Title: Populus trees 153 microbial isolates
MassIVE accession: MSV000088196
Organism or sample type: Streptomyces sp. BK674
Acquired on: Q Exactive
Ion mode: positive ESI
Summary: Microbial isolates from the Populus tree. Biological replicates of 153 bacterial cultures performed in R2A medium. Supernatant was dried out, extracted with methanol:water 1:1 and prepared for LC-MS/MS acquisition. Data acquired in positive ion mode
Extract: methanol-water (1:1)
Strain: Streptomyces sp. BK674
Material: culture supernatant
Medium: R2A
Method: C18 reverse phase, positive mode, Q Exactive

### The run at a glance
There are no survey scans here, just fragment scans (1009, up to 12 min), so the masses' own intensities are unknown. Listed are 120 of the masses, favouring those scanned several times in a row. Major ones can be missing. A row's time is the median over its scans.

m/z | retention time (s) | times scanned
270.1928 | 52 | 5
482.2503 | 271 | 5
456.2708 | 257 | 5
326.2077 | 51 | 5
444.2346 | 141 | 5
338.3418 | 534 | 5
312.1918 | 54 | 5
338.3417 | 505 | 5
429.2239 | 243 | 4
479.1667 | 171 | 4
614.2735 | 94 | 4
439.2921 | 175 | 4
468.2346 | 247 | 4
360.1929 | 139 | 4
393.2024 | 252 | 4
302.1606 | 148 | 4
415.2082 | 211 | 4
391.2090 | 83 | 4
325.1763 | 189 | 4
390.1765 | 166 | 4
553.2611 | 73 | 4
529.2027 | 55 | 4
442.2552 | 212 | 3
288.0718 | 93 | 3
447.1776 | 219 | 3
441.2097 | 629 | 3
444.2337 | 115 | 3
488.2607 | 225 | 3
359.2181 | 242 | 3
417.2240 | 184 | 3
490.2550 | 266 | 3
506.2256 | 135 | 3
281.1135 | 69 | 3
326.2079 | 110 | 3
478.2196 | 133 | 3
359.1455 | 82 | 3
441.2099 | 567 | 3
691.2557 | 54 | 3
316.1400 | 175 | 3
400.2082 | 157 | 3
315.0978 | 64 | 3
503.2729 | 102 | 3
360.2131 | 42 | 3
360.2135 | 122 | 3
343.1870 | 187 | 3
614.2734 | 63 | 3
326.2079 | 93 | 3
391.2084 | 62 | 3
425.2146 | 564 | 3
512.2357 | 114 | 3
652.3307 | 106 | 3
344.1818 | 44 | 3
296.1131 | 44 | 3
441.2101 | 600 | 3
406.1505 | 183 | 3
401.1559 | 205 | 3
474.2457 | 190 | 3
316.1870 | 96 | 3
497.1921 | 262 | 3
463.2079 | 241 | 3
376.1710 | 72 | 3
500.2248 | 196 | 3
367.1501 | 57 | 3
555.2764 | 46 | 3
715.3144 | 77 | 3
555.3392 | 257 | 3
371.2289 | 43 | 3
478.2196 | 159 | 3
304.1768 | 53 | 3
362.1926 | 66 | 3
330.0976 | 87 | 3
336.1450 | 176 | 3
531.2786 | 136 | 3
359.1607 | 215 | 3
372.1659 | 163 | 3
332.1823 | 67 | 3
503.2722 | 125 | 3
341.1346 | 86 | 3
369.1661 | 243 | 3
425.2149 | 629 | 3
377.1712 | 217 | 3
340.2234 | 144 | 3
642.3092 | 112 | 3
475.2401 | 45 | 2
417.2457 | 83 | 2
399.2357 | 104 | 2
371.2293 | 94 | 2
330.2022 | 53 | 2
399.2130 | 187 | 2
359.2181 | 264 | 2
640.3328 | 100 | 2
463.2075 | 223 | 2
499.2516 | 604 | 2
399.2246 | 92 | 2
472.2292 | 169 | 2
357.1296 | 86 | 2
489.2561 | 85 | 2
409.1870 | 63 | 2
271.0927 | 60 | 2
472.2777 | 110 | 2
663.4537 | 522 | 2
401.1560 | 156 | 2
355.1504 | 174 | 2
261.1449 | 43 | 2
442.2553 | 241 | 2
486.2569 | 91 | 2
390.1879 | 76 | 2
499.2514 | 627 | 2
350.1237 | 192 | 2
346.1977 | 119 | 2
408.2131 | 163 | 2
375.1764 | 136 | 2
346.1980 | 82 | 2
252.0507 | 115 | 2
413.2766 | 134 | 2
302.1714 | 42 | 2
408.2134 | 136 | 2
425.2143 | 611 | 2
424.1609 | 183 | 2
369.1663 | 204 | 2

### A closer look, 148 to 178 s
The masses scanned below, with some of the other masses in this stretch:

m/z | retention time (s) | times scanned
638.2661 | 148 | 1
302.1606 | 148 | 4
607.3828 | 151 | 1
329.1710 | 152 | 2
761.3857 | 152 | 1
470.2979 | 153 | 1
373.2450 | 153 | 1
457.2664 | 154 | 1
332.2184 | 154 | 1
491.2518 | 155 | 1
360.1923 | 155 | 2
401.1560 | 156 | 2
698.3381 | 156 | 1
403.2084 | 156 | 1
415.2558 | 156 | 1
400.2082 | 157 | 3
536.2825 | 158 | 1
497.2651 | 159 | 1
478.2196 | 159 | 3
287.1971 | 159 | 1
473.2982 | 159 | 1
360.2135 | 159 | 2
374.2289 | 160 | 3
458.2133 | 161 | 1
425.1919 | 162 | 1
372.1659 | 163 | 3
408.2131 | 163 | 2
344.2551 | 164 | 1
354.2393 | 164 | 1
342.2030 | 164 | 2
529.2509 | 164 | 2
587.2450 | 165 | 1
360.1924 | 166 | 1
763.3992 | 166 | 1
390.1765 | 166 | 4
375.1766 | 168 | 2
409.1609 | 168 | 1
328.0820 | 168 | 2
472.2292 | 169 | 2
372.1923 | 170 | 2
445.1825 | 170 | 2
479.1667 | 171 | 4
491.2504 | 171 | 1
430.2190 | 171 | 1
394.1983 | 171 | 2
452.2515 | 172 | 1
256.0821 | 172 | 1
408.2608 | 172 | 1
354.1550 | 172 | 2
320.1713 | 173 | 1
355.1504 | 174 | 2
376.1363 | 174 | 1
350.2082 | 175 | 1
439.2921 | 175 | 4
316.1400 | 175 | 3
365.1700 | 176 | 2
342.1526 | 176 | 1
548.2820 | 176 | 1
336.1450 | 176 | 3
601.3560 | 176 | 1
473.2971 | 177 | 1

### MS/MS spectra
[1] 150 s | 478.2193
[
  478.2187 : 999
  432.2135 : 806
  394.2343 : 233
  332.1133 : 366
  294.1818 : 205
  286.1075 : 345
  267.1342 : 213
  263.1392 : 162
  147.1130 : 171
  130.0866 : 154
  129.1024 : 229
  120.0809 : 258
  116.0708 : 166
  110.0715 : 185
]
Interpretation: Likely formula C23H31N3O8 ([M+H]+, ion C23H32N3O8+). Class: Carboxylic acids and derivatives.
Peak formulas, by exact mass:
- m/z 110.0715 C5H8N3+
- m/z 116.0708 C5H10NO2+
- m/z 130.0866 C6H12NO2+
- m/z 147.1130 C6H15N2O2+
- m/z 263.1392 C14H19N2O3+
- m/z 267.1342 C13H19N2O4+
- m/z 286.1075 C16H16NO4+ loss of C7H16N2O4
- m/z 294.1818 C15H24N3O3+ loss of C8H8O5
- m/z 332.1133 C17H18NO6+ loss of C6H14N2O2
- m/z 394.2343 C20H32N3O5+ loss of C3O3
- m/z 432.2135 C22H30N3O6+ loss of CH2O2
- m/z 478.2187 precursor

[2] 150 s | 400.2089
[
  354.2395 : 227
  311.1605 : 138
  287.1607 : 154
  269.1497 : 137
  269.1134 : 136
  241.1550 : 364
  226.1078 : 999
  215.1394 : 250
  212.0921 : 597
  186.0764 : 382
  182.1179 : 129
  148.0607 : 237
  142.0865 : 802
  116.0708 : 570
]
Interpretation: Likely formula C18H29N3O7 ([M+H]+, ion C18H30N3O7+).
Peak formulas, by exact mass:
- m/z 116.0708 C5H10NO2+
- m/z 142.0865 C7H12NO2+
- m/z 148.0607 C5H10NO4+
- m/z 182.1179 C10H16NO2+
- m/z 186.0764 C8H12NO4+
- m/z 212.0921 C10H14NO4+ loss of C8H16N2O3
- m/z 215.1394 C10H19N2O3+ loss of C8H11NO4
- m/z 226.1078 C11H16NO4+ loss of C7H14N2O3
- m/z 241.1550 C12H21N2O3+ loss of C6H9NO4
- m/z 269.1134 C12H17N2O5+ loss of C6H13NO2
- m/z 269.1497 C13H21N2O4+ loss of C5H9NO3
- m/z 287.1607 C13H23N2O5+ loss of C5H7NO2
- m/z 311.1605 C15H23N2O5+ loss of C3H7NO2

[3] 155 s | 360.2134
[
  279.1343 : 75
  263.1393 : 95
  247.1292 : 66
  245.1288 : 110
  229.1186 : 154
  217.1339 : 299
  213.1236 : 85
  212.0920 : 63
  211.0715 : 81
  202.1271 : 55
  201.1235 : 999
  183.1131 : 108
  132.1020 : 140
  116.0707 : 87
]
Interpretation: Likely formula C16H29N3O6 ([M+H]+, ion C16H30N3O6+).
Peak formulas, by exact mass:
- m/z 116.0707 C5H10NO2+
- m/z 132.1020 C6H14NO2+
- m/z 183.1131 C9H15N2O2+ loss of C7H15NO4
- m/z 201.1235 C9H17N2O3+ loss of C7H13NO3
- m/z 212.0920 C10H14NO4+ loss of C6H16N2O2
- m/z 213.1236 C10H17N2O3+ loss of C6H13NO3
- m/z 217.1339 C13H17N2O+
- m/z 229.1186 C10H17N2O4+ loss of C6H13NO2
- m/z 245.1288 C14H17N2O2+
- m/z 247.1292 C10H19N2O5+ loss of C6H11NO
- m/z 263.1393 C14H19N2O3+
- m/z 279.1343 C14H19N2O4+

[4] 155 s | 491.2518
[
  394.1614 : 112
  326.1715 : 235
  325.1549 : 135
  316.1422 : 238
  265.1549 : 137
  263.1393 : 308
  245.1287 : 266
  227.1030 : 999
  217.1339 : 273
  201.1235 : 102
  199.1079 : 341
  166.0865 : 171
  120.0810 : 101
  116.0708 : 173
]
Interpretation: Likely formula C24H34N4O7 ([M+H]+, ion C24H35N4O7+).
Ranked candidates for C24H34N4O7 [M+H]+:
- CC(C)C(NC(=O)C(CCC(=O)O)NC(=O)C1CCCN1)C(=O)NC(Cc1ccccc1)C(=O)O (in silico), p=0.13
- something else, p=0.87
Peak formulas, by exact mass:
- m/z 116.0708 C5H10NO2+
- m/z 166.0865 C9H12NO2+
- m/z 199.1079 C9H15N2O3+
- m/z 201.1235 C9H17N2O3+
- m/z 217.1339 C13H17N2O+
- m/z 227.1030 C10H15N2O4+
- m/z 245.1287 C14H17N2O2+
- m/z 263.1393 C14H19N2O3+
- m/z 265.1549 C14H21N2O3+
- m/z 316.1422 C17H20N2O4+•
- m/z 325.1549 C19H21N2O3+ loss of C5H14N2O4
- m/z 326.1715 C15H24N3O5+ loss of C9H11NO2
- m/z 394.1614 C18H24N3O7+ loss of C6H11N

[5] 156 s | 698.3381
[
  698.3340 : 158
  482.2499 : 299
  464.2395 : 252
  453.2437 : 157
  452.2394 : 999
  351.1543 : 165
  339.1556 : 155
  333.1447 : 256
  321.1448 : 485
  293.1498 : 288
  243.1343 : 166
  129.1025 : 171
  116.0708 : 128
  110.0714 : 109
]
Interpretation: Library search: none. No formula scored well. Fragments with one fitting formula: 116.0708 C5H10NO2+, 110.0714 C5H8N3+.

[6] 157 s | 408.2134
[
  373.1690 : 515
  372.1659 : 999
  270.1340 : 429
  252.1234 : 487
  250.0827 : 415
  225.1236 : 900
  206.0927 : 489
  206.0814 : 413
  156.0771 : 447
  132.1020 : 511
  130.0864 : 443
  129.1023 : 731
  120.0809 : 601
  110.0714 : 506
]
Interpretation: Tentative composition C20H30N3O6+. A better scan would help confirm this.
Peak formulas, by exact mass:
- m/z 110.0714 C5H8N3+
- m/z 130.0864 C6H12NO2+
- m/z 132.1020 C6H14NO2+
- m/z 156.0771 C6H10N3O2+
- m/z 206.0814 C11H12NO3+
- m/z 206.0927 C10H12N3O2+
- m/z 225.1236 C11H17N2O3+ loss of C9H13NO3
- m/z 250.0827 C11H12N3O4+ loss of C9H18O2
- m/z 252.1234 C13H18NO4+ loss of C7H12N2O2
- m/z 270.1340 C13H20NO5+ loss of C7H10N2O

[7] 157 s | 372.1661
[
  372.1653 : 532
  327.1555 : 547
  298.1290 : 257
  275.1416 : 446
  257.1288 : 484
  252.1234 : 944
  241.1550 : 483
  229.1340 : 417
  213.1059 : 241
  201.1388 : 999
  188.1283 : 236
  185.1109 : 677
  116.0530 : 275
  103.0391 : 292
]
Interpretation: Composition C17H26NO8+; not identified further. A better scan would help confirm this. Some main peaks are unassigned, so the spectrum may be mixed.

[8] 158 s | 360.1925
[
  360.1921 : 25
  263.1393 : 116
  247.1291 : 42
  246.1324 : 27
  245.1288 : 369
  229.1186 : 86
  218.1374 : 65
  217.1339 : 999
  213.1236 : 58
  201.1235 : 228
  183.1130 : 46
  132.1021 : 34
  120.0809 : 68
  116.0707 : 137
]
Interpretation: [M+H]+ of C19H25N3O4; probably Phe-Pro-Pro, NC(Cc1ccccc1)C(=O)N1CCCC1C(=O)N1CCCC1C(=O)O or a near isomer. Class: Polypeptides.
Peak formulas, by exact mass:
- m/z 116.0707 C5H10NO2+
- m/z 183.1130 C9H15N2O2+ loss of C10H11NO2
- m/z 201.1235 C9H17N2O3+ loss of C10H9NO
- m/z 213.1236 C10H17N2O3+ loss of C9H9NO
- m/z 217.1339 C13H17N2O+ loss of C6H9NO3
- m/z 229.1186 C10H17N2O4+ loss of C9H9N
- m/z 245.1288 C14H17N2O2+ loss of C5H9NO2
- m/z 263.1393 C14H19N2O3+ loss of C5H7NO
- m/z 360.1921 precursor

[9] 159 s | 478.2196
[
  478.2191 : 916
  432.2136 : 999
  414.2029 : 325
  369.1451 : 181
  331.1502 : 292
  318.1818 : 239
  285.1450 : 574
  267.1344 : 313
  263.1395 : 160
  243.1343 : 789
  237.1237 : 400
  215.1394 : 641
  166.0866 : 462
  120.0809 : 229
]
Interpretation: Likely formula C23H31N3O8 ([M+H]+, ion C23H32N3O8+). Class: Carboxylic acids and derivatives.
Peak formulas, by exact mass:
- m/z 166.0866 C9H12NO2+
- m/z 215.1394 C10H19N2O3+
- m/z 237.1237 C12H17N2O3+
- m/z 243.1343 C11H19N2O4+
- m/z 263.1395 C14H19N2O3+
- m/z 267.1344 C13H19N2O4+
- m/z 285.1450 C13H21N2O5+ loss of C10H11NO3
- m/z 318.1818 C17H24N3O3+ loss of C6H8O5
- m/z 331.1502 C14H23N2O7+ loss of C9H9NO
- m/z 369.1451 C20H21N2O5+
- m/z 414.2029 C22H28N3O5+ loss of CH2O2 + H2O
- m/z 432.2136 C22H30N3O6+ loss of CH2O2
- m/z 478.2191 precursor

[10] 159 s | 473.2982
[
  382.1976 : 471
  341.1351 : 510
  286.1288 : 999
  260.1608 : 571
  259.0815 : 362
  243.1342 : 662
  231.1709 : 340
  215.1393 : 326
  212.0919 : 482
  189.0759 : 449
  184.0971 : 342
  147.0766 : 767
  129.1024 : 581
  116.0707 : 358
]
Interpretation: Likely formula C22H40N4O7 ([M+H]+, ion C22H41N4O7+). A better scan would help confirm this.
Peak formulas, by exact mass:
- m/z 116.0707 C5H10NO2+
- m/z 147.0766 C5H11N2O3+
- m/z 184.0971 C9H14NO3+
- m/z 189.0759 C8H13O5+
- m/z 212.0919 C10H14NO4+
- m/z 215.1393 C10H19N2O3+
- m/z 231.1709 C11H23N2O3+
- m/z 243.1342 C11H19N2O4+
- m/z 259.0815 C11H15O7+
- m/z 260.1608 C11H22N3O4+
- m/z 286.1288 C13H20NO6+ loss of C9H21N3O
- m/z 382.1976 C20H30O7+•

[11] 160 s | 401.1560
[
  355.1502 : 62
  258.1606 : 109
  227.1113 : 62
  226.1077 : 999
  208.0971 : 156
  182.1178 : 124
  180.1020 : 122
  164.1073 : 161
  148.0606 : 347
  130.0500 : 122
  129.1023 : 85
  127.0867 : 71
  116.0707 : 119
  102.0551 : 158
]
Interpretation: Likely formula C17H24N2O9 ([M+H]+, ion C17H25N2O9+).
Peak formulas, by exact mass:
- m/z 102.0551 C4H8NO2+
- m/z 116.0707 C5H10NO2+
- m/z 127.0867 C6H11N2O+
- m/z 130.0500 C5H8NO3+
- m/z 148.0606 C5H10NO4+
- m/z 164.1073 C10H14NO+
- m/z 180.1020 C10H14NO2+
- m/z 182.1178 C10H16NO2+
- m/z 208.0971 C11H14NO3+ loss of C6H11NO6
- m/z 226.1077 C11H16NO4+ loss of C6H9NO5
- m/z 355.1502 C16H23N2O7+ loss of CH2O2

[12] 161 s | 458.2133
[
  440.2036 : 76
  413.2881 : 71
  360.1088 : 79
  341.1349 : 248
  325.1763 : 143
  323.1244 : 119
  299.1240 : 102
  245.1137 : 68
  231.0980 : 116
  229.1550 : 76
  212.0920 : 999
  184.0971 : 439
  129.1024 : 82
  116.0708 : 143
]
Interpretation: Likely formula C20H31N3O9 ([M+H]+, ion C20H32N3O9+). Class: Carboxylic acids and derivatives.
Peak formulas, by exact mass:
- m/z 116.0708 C5H10NO2+
- m/z 184.0971 C9H14NO3+
- m/z 212.0920 C10H14NO4+
- m/z 229.1550 C11H21N2O3+
- m/z 231.0980 C9H15N2O5+
- m/z 245.1137 C10H17N2O5+
- m/z 299.1240 C13H19N2O6+ loss of C7H13NO3
- m/z 323.1244 C15H19N2O6+ loss of C5H13NO3
- m/z 325.1763 C16H25N2O5+ loss of C4H7NO4
- m/z 341.1349 C15H21N2O7+ loss of C5H11NO2
- m/z 440.2036 C20H30N3O8+ loss of H2O

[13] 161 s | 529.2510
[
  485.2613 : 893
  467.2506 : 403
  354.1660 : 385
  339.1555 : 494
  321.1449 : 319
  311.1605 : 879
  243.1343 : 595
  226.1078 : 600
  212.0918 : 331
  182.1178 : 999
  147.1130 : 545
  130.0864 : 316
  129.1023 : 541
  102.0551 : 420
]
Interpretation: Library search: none. Formula candidates: C23H37N4O10+ 0.28. Losses from the precursor: CO2 to 485.2613. Fragments with one fitting formula: 147.1130 C6H15N2O2+, 130.0864 C6H12NO2+, 102.0551 C4H8NO2+.

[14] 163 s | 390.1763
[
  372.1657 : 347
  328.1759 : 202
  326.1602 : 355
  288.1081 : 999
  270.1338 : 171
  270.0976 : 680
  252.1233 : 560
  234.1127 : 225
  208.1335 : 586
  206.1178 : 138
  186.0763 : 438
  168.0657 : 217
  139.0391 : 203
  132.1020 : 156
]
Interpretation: Composition C17H28NO9+; not identified further. Class: Carboxylic acids and derivatives.
Peak formulas, by exact mass:
- m/z 132.1020 C6H14NO2+
- m/z 139.0391 C7H7O3+
- m/z 168.0657 C8H10NO3+
- m/z 186.0763 C8H12NO4+
- m/z 206.1178 C12H16NO2+ loss of C5H12O7
- m/z 208.1335 C12H18NO2+ loss of C5H10O7
- m/z 252.1233 C13H18NO4+ loss of C4H10O5
- m/z 270.0976 C12H16NO6+ loss of C5H12O3
- m/z 270.1338 C13H20NO5+ loss of C4H8O4
- m/z 288.1081 C12H18NO7+ loss of C5H10O2
- m/z 326.1602 C16H24NO6+ loss of CH2O2 + H2O
- m/z 328.1759 C16H26NO6+ loss of CH2O3
- m/z 372.1657 C17H26NO8+ loss of H2O

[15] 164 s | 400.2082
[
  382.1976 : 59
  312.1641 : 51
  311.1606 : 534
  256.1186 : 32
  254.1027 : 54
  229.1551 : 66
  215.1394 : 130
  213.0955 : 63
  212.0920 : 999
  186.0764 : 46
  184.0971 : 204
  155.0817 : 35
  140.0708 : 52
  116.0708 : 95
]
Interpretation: Likely formula C18H29N3O7 ([M+H]+, ion C18H30N3O7+).
Peak formulas, by exact mass:
- m/z 116.0708 C5H10NO2+
- m/z 140.0708 C7H10NO2+
- m/z 184.0971 C9H14NO3+
- m/z 186.0764 C8H12NO4+
- m/z 212.0920 C10H14NO4+ loss of C8H16N2O3
- m/z 215.1394 C10H19N2O3+ loss of C8H11NO4
- m/z 229.1551 C11H21N2O3+ loss of C7H9NO4
- m/z 254.1027 C12H16NO5+ loss of C6H14N2O2
- m/z 311.1606 C15H23N2O5+ loss of C3H7NO2
- m/z 382.1976 C18H28N3O6+ loss of H2O

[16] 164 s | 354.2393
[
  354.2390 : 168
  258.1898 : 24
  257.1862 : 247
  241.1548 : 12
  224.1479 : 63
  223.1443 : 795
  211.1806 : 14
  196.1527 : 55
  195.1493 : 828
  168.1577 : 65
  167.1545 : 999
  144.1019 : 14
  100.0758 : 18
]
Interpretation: Likely formula C18H31N3O4 ([M+H]+, ion C18H32N3O4+).
Peak formulas, by exact mass:
- m/z 167.1545 C10H19N2+ loss of C8H13NO4
- m/z 195.1493 C11H19N2O+ loss of C7H13NO3
- m/z 223.1443 C12H19N2O2+ loss of C6H13NO2
- m/z 257.1862 C13H25N2O3+ loss of C5H7NO
- m/z 354.2390 precursor

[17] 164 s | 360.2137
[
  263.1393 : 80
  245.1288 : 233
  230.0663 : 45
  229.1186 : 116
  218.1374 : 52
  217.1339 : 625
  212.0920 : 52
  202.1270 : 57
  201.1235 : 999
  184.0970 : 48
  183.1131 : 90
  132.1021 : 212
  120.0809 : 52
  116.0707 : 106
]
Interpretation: Likely formula C16H29N3O6 ([M+H]+, ion C16H30N3O6+).
Peak formulas, by exact mass:
- m/z 116.0707 C5H10NO2+
- m/z 132.1021 C6H14NO2+
- m/z 183.1131 C9H15N2O2+ loss of C7H15NO4
- m/z 184.0970 C9H14NO3+ loss of C7H16N2O3
- m/z 201.1235 C9H17N2O3+ loss of C7H13NO3
- m/z 212.0920 C10H14NO4+ loss of C6H16N2O2
- m/z 217.1339 C13H17N2O+
- m/z 229.1186 C10H17N2O4+ loss of C6H13NO2
- m/z 230.0663 C9H12NO6+ loss of C7H18N2
- m/z 245.1288 C14H17N2O2+
- m/z 263.1393 C14H19N2O3+

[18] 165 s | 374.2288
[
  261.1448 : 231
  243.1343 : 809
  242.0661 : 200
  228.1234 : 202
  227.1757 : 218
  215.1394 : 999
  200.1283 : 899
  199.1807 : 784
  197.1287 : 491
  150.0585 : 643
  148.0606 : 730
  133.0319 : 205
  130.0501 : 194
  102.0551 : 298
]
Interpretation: Likely formula C17H31N3O6 ([M+H]+, ion C17H32N3O6+).
Peak formulas, by exact mass:
- m/z 102.0551 C4H8NO2+
- m/z 130.0501 C5H8NO3+
- m/z 148.0606 C5H10NO4+
- m/z 197.1287 C10H17N2O2+ loss of C7H15NO4
- m/z 199.1807 C11H23N2O+ loss of C6H9NO5
- m/z 200.1283 C10H18NO3+ loss of C7H14N2O3
- m/z 215.1394 C10H19N2O3+ loss of C7H13NO3
- m/z 227.1757 C12H23N2O2+ loss of C5H9NO4
- m/z 228.1234 C11H18NO4+ loss of C6H14N2O2
- m/z 243.1343 C11H19N2O4+ loss of C6H13NO2
- m/z 261.1448 C11H21N2O5+ loss of C6H11NO

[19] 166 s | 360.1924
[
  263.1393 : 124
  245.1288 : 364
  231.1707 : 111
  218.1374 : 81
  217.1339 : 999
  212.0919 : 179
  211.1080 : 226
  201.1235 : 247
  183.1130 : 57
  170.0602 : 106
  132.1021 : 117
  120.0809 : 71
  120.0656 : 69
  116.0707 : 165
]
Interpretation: Likely formula C19H25N3O4 ([M+H]+, ion C19H26N3O4+). Class: Polypeptides.
Ranked candidates for C19H25N3O4 [M+H]+:
- Pro-Phe-Pro, O=C(NC(Cc1ccccc1)C(=O)N1CCCC1C(=O)O)C1CCCN1, p=0.46
- Phe-Pro-Pro, NC(Cc1ccccc1)C(=O)N1CCCC1C(=O)N1CCCC1C(=O)O, p=0.19
- something else, p=0.35
Peak formulas, by exact mass:
- m/z 116.0707 C5H10NO2+
- m/z 132.1021 C6H14NO2+
- m/z 170.0602 C11H8NO+ loss of C8H18N2O3
- m/z 183.1130 C9H15N2O2+ loss of C10H11NO2
- m/z 201.1235 C9H17N2O3+ loss of C10H9NO
- m/z 211.1080 C10H15N2O3+ loss of C9H11NO
- m/z 212.0919 C10H14NO4+ loss of C9H12N2
- m/z 217.1339 C13H17N2O+ loss of C6H9NO3
- m/z 245.1288 C14H17N2O2+ loss of C5H9NO2
- m/z 263.1393 C14H19N2O3+ loss of C5H7NO

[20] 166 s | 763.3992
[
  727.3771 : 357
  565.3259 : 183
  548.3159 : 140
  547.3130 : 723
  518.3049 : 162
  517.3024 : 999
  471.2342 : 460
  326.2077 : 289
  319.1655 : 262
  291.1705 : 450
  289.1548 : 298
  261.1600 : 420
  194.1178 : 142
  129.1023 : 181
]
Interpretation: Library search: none. No formula scored well. Losses from the precursor: 2 H2O to 727.3771.

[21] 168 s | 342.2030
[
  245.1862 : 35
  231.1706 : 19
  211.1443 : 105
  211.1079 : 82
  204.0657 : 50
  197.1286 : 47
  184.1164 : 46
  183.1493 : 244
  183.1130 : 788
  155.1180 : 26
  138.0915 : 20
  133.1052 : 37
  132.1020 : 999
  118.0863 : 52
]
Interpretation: Likely formula C16H27N3O5 ([M+H]+, ion C16H28N3O5+).
Peak formulas, by exact mass:
- m/z 118.0863 C5H12NO2+
- m/z 132.1020 C6H14NO2+
- m/z 183.1130 C9H15N2O2+ loss of C7H13NO3
- m/z 183.1493 C10H19N2O+ loss of C6H9NO4
- m/z 197.1286 C10H17N2O2+ loss of C6H11NO3
- m/z 211.1079 C10H15N2O3+ loss of C6H13NO2
- m/z 211.1443 C11H19N2O2+ loss of C5H9NO3

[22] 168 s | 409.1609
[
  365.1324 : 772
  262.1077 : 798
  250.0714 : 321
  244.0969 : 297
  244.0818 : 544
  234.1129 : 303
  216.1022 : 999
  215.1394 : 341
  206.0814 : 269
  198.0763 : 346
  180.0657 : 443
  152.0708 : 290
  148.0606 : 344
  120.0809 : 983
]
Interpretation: Tentatively O=C(O)CCCC(=O)NC(CCC(=O)O)C(=O)NC(Cc1ccccc1)C(=O)O or a related isomer (C19H24N2O8, [M+H]+). Class: Carboxylic acids and derivatives.
Ranked candidates for C19H24N2O8 [M+H]+:
- O=C(O)CCCC(=O)NC(CCC(=O)O)C(=O)NC(Cc1ccccc1)C(=O)O, p=0.33
- something else, p=0.67
Peak formulas, by exact mass:
- m/z 148.0606 C5H10NO4+
- m/z 152.0708 C8H10NO2+
- m/z 180.0657 C9H10NO3+
- m/z 198.0763 C9H12NO4+
- m/z 206.0814 C11H12NO3+
- m/z 215.1394 C10H19N2O3+ loss of C9H6O5
- m/z 216.1022 C13H14NO2+ loss of C6H11NO6
- m/z 234.1129 C13H16NO3+ loss of C6H9NO5
- m/z 244.0818 C10H14NO6+ loss of C9H11NO2
- m/z 244.0969 C14H14NO3+ loss of C5H11NO5
- m/z 250.0714 C12H12NO5+ loss of C7H13NO3
- m/z 262.1077 C14H16NO4+ loss of C5H9NO4

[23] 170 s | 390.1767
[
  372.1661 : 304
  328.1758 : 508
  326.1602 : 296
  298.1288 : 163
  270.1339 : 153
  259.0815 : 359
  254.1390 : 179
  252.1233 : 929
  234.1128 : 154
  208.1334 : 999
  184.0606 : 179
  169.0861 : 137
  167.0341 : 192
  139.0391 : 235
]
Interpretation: Likely formula C17H27NO9 ([M+H]+, ion C17H28NO9+). Class: Carboxylic acids and derivatives.
Peak formulas, by exact mass:
- m/z 139.0391 C7H7O3+
- m/z 167.0341 C8H7O4+
- m/z 169.0861 C9H13O3+
- m/z 184.0606 C8H10NO4+
- m/z 208.1334 C12H18NO2+ loss of C5H10O7
- m/z 252.1233 C13H18NO4+ loss of C4H10O5
- m/z 254.1390 C13H20NO4+ loss of C4H8O5
- m/z 259.0815 C11H15O7+ loss of C6H13NO2
- m/z 270.1339 C13H20NO5+ loss of C4H8O4
- m/z 298.1288 C14H20NO6+ loss of C3H8O3
- m/z 326.1602 C16H24NO6+ loss of CH2O2 + H2O
- m/z 328.1758 C16H26NO6+ loss of CH2O3
- m/z 372.1661 C17H26NO8+ loss of H2O

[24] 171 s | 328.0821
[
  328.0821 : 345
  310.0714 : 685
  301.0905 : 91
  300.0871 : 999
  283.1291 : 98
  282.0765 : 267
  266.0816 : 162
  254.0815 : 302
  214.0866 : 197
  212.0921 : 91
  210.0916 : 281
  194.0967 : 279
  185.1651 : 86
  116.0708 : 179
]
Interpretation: Likely formula C17H13NO6 ([M+H]+, ion C17H14NO6+).
Peak formulas, by exact mass:
- m/z 194.0967 C14H12N+ loss of C3H2O6
- m/z 210.0916 C14H12NO+ loss of C3H2O5
- m/z 214.0866 C13H12NO2+ loss of C4H2O4
- m/z 254.0815 C15H12NO3+ loss of C2H2O3
- m/z 266.0816 C16H12NO3+ loss of CH2O3
- m/z 282.0765 C16H12NO4+ loss of CH2O2
- m/z 300.0871 C16H14NO5+ loss of CO
- m/z 310.0714 C17H12NO5+ loss of H2O
- m/z 328.0821 precursor

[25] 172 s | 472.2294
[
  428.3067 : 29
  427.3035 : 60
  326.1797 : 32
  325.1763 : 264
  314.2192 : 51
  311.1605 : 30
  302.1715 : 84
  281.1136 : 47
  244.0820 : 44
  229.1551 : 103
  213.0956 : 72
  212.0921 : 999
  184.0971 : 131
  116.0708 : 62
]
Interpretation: Likely formula C21H33N3O9 ([M+H]+, ion C21H34N3O9+).
Peak formulas, by exact mass:
- m/z 116.0708 C5H10NO2+
- m/z 184.0971 C9H14NO3+
- m/z 212.0921 C10H14NO4+
- m/z 229.1551 C11H21N2O3+
- m/z 244.0820 C10H14NO6+
- m/z 281.1136 C13H17N2O5+ loss of C8H17NO4
- m/z 302.1715 C13H24N3O5+ loss of C8H10O4
- m/z 325.1763 C16H25N2O5+ loss of C5H9NO4

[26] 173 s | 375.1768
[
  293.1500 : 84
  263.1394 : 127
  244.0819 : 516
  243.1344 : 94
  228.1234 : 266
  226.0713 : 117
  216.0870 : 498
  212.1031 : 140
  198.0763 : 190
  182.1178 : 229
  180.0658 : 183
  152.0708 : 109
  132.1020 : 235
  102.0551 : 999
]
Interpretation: Likely formula C16H26N2O8 ([M+H]+, ion C16H27N2O8+). Class: Carboxylic acids and derivatives.
Peak formulas, by exact mass:
- m/z 102.0551 C4H8NO2+
- m/z 132.1020 C6H14NO2+
- m/z 152.0708 C8H10NO2+
- m/z 180.0658 C9H10NO3+ loss of C7H17NO5
- m/z 182.1178 C10H16NO2+ loss of C6H11NO6
- m/z 198.0763 C9H12NO4+ loss of C7H15NO4
- m/z 216.0870 C9H14NO5+ loss of C7H13NO3
- m/z 226.0713 C10H12NO5+ loss of C6H15NO3
- m/z 228.1234 C11H18NO4+ loss of C5H9NO4
- m/z 243.1344 C11H19N2O4+ loss of C5H8O4
- m/z 244.0819 C10H14NO6+ loss of C6H13NO2
- m/z 263.1394 C14H19N2O3+
- m/z 293.1500 C15H21N2O4+

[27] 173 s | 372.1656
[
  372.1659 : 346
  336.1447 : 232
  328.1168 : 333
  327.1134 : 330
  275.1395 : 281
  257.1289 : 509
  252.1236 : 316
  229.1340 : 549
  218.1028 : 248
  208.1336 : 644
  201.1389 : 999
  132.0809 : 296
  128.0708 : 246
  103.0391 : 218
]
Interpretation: Likely formula C17H25NO8 ([M+H]+, ion C17H26NO8+). A better scan would help confirm this.
Peak formulas, by exact mass:
- m/z 103.0391 C4H7O3+
- m/z 128.0708 C6H10NO2+
- m/z 132.0809 C9H10N+
- m/z 208.1336 C12H18NO2+ loss of C5H8O6
- m/z 218.1028 C9H16NO5+ loss of C8H10O3
- m/z 252.1236 C13H18NO4+ loss of C4H8O4
- m/z 328.1168 C15H20O8+•
- m/z 336.1447 C17H22NO6+ loss of 2 H2O
- m/z 372.1659 precursor

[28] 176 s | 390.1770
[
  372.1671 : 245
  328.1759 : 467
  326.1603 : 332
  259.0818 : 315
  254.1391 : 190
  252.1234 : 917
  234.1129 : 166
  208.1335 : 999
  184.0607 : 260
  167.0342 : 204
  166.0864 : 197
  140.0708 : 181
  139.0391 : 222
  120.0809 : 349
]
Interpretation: Likely formula C17H27NO9 ([M+H]+, ion C17H28NO9+). Class: Carboxylic acids and derivatives.
Peak formulas, by exact mass:
- m/z 139.0391 C7H7O3+
- m/z 140.0708 C7H10NO2+
- m/z 166.0864 C9H12NO2+
- m/z 167.0342 C8H7O4+
- m/z 184.0607 C8H10NO4+
- m/z 208.1335 C12H18NO2+ loss of C5H10O7
- m/z 252.1234 C13H18NO4+ loss of C4H10O5
- m/z 254.1391 C13H20NO4+ loss of C4H8O5
- m/z 259.0818 C11H15O7+ loss of C6H13NO2
- m/z 326.1603 C16H24NO6+ loss of CH2O2 + H2O
- m/z 328.1759 C16H26NO6+ loss of CH2O3
- m/z 372.1671 C17H26NO8+ loss of H2O

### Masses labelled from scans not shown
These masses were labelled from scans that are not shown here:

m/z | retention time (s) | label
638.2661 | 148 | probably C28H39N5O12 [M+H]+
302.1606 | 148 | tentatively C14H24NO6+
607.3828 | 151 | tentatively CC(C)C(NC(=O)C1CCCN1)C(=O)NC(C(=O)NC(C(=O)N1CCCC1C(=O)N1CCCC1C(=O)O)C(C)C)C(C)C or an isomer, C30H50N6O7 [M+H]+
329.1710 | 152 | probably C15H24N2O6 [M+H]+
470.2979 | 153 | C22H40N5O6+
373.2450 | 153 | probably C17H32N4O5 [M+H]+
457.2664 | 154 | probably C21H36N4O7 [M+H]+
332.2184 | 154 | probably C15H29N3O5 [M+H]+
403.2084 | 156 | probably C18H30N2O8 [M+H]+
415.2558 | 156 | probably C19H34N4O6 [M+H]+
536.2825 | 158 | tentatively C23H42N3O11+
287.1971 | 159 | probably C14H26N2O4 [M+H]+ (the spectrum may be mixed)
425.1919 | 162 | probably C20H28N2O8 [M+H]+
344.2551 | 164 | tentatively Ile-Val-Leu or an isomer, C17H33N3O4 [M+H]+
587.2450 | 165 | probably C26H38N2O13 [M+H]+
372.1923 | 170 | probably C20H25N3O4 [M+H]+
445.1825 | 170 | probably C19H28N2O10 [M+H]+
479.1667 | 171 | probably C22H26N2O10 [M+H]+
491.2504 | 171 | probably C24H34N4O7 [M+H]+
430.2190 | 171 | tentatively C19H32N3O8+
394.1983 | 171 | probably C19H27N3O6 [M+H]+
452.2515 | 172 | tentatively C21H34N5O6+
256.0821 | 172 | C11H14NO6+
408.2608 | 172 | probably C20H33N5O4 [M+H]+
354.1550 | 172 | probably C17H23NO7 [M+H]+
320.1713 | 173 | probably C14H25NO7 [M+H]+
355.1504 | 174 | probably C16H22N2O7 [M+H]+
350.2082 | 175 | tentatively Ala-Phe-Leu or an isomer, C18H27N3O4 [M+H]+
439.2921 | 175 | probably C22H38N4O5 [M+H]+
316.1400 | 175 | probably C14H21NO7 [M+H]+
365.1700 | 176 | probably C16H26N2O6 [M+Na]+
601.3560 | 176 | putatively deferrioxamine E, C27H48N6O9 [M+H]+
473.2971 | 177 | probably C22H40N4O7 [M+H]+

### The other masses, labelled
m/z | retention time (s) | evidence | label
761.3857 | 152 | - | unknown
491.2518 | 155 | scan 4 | probably C24H34N4O7 [M+H]+
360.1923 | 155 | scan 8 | likely Phe-Pro-Pro or an isomer, C19H25N3O4 [M+H]+
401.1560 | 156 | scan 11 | probably C17H24N2O9 [M+H]+
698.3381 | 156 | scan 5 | unknown
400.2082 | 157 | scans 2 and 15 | probably C18H29N3O7 [M+H]+
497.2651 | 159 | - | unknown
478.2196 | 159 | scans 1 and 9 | probably C23H31N3O8 [M+H]+
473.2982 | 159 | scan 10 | probably C22H40N4O7 [M+H]+
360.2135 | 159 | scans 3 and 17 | probably C16H29N3O6 [M+H]+
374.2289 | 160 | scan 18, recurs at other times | probably C17H31N3O6 [M+H]+ (perhaps background, or a peak's tail)
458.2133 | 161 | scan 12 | probably C20H31N3O9 [M+H]+
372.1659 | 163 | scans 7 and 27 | probably C17H25NO8 [M+H]+
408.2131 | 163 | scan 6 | tentatively C20H30N3O6+
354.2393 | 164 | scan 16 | probably C18H31N3O4 [M+H]+
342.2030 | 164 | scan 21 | probably C16H27N3O5 [M+H]+
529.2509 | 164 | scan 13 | unknown
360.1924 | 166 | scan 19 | probably C19H25N3O4 [M+H]+
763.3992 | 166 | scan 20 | unknown
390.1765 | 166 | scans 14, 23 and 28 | probably C17H27NO9 [M+H]+
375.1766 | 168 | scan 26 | probably C16H26N2O8 [M+H]+
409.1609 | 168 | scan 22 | tentatively O=C(O)CCCC(=O)NC(CCC(=O)O)C(=O)NC(Cc1ccccc1)C(=O)O or an isomer, C19H24N2O8 [M+H]+
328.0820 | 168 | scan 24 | probably C17H13NO6 [M+H]+
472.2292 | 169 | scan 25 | probably C21H33N3O9 [M+H]+
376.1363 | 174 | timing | probably [M+Na]+ of the molecule that gives 354.1550 (C17H23NO7)
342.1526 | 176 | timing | probably [M+Na]+ of the molecule that gives 320.1713 (C14H25NO7)
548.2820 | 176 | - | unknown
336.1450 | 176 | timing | probably [M+H-H2O]+ of the molecule that gives 354.1550 (C17H23NO7)

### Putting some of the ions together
- At 172 s, 3 masses probably come from one molecule, C17H23NO7: 354.1550 [M+H]+, 376.1363 [M+Na]+ and 336.1450 [M+H-H2O]+.
- At 173 s, 2 masses probably come from one molecule, C14H25NO7: 320.1713 [M+H]+ and 342.1526 [M+Na]+.